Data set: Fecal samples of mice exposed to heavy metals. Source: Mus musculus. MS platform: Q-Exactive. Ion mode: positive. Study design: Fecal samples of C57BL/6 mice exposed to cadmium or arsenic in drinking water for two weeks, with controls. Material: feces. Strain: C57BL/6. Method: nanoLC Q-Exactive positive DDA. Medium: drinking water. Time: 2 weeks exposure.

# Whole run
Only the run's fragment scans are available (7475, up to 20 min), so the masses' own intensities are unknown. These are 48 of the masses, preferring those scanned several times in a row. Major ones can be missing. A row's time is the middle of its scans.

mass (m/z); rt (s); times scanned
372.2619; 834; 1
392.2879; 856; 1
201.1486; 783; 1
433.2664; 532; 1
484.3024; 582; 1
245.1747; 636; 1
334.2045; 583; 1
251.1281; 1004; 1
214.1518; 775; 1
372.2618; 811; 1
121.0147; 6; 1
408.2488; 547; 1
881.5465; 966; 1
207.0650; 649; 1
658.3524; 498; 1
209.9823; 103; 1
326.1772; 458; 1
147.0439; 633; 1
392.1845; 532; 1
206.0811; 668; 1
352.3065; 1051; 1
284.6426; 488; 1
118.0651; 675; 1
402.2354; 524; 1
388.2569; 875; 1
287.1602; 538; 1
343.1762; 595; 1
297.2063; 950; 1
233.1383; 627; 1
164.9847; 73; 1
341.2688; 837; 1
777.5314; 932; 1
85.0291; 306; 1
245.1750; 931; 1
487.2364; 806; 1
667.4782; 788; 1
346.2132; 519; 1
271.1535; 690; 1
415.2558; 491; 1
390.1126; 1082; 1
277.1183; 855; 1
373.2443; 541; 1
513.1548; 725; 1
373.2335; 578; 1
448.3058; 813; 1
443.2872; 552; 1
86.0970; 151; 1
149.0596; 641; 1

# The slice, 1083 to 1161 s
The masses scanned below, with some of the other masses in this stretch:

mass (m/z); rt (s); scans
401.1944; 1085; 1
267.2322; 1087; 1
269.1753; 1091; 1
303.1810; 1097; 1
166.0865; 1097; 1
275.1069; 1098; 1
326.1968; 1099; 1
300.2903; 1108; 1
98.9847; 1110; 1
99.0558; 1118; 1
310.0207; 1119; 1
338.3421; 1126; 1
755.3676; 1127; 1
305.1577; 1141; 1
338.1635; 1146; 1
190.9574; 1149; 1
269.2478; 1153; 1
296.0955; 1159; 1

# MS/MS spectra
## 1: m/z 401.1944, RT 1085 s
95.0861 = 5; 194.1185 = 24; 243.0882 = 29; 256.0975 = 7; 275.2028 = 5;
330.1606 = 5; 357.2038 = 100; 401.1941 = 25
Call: Ion formula probably C21H30NaO6+.
Peaks:
m/z 95.0861 C7H11+
m/z 243.0882 C11H15O6+
m/z 275.2028 C18H27O2+
m/z 357.2038 C20H30NaO4+ (CO2 lost)
m/z 401.1941 C21H30NaO6+ precursor

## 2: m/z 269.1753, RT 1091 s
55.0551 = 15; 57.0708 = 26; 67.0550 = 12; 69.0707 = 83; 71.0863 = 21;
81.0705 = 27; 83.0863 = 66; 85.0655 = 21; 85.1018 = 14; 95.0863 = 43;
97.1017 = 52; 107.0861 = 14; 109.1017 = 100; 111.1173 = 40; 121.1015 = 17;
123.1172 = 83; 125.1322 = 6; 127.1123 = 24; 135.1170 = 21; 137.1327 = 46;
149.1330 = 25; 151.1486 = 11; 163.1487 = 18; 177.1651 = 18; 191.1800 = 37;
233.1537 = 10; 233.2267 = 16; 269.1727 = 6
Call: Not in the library, but it fragments like 3-methylidene-4-[(E)-3-methyl-4-(4-methyl-5-oxooxolan-2-yl)but-2-enyl]oxolan-2-one (C=C1C(=O)OCC1CC=C(C)CC1CC(C)C(=O)O1) offset by +4.0313 = +H4. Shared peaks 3, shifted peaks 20. So [M+H]+ of C15H24O4. The link is tentative.
Peaks:
m/z 55.0551 C4H7+
m/z 57.0708 C4H9+
m/z 67.0550 C5H7+
m/z 69.0707 C5H9+
m/z 71.0863 C5H11+
m/z 81.0705 C6H9+
m/z 83.0863 C6H11+
m/z 85.1018 C6H13+
m/z 95.0863 C7H11+
m/z 97.1017 C7H13+
m/z 107.0861 C8H11+
m/z 109.1017 C8H13+
m/z 111.1173 C8H15+
m/z 121.1015 C9H13+
m/z 123.1172 C9H15+
m/z 125.1322 C9H17+
m/z 127.1123 C8H15O+
m/z 135.1170 C10H15+
m/z 137.1327 C10H17+
m/z 149.1330 C11H17+
m/z 151.1486 C11H19+
m/z 177.1651 C13H21+ (C2H4O4 lost)
m/z 269.1727 C15H25O4+ precursor

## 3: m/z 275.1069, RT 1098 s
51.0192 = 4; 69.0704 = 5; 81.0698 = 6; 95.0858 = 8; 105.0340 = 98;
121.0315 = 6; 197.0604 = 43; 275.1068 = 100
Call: Ion C19H15O2+, likely [M+H]+ of C19H14O2; structure open.
Candidates for C19H14O2 [M+H]+, with the chance of each:
4-Phenoxybenzophenone, O=C(c1ccccc1)c1ccc(Oc2ccccc2)cc1 (0.19)
[4-(4-hydroxyphenyl)phenyl]-phenylmethanone, O=C(c1ccccc1)c1ccc(-c2ccc(O)cc2)cc1 (0.11)
not listed (0.70)
Peaks:
m/z 105.0340 C7H5O+
m/z 197.0604 C13H9O2+ (C6H6 lost)
m/z 275.1068 C19H15O2+ precursor

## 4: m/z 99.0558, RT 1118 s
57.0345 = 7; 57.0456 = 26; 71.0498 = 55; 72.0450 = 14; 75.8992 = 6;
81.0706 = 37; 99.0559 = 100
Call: Ion C4H7N2O+, likely [M+H]+ of C4H6N2O; structure open.

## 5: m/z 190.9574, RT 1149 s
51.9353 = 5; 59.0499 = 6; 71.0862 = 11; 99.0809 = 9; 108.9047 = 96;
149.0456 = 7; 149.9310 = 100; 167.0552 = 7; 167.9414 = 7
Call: No annotation.

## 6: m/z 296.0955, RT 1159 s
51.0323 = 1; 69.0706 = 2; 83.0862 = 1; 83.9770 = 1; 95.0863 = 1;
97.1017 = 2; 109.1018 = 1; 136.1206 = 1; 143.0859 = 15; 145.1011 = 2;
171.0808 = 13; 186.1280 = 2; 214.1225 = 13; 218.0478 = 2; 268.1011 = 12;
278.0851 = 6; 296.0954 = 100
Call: Ion formula probably C14H18NO4S+.
Peaks:
m/z 69.0706 C5H9+
m/z 83.0862 C6H11+
m/z 95.0863 C7H11+
m/z 97.1017 C7H13+
m/z 109.1018 C8H13+
m/z 143.0859 C11H11+
m/z 145.1011 C11H13+
m/z 171.0808 C12H11O+
m/z 186.1280 C13H16N+
m/z 214.1225 C14H16NO+ (H2O3S lost)
m/z 268.1011 C13H18NO3S+ (CO lost)
m/z 278.0851 C14H16NO3S+ (H2O lost)
m/z 296.0954 C14H18NO4S+ precursor

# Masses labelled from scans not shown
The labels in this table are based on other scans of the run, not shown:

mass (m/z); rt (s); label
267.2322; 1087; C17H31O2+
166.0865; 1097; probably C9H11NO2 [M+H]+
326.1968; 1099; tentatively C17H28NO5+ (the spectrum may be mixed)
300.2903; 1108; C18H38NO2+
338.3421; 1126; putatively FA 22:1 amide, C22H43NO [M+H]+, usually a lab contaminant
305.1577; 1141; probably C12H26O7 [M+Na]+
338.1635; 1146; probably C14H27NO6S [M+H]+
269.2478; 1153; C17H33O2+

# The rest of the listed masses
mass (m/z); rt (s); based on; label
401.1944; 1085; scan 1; tentatively C21H30NaO6+
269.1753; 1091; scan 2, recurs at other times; probably C15H24O4 [M+H]+ (perhaps background, or a peak's tail)
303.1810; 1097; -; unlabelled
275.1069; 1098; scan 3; probably C19H14O2 [M+H]+
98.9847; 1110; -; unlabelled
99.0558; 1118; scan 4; probably C4H6N2O [M+H]+
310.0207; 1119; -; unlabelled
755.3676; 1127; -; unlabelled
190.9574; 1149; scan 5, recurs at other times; unlabelled (perhaps background, or a peak's tail)
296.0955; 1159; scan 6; tentatively C14H18NO4S+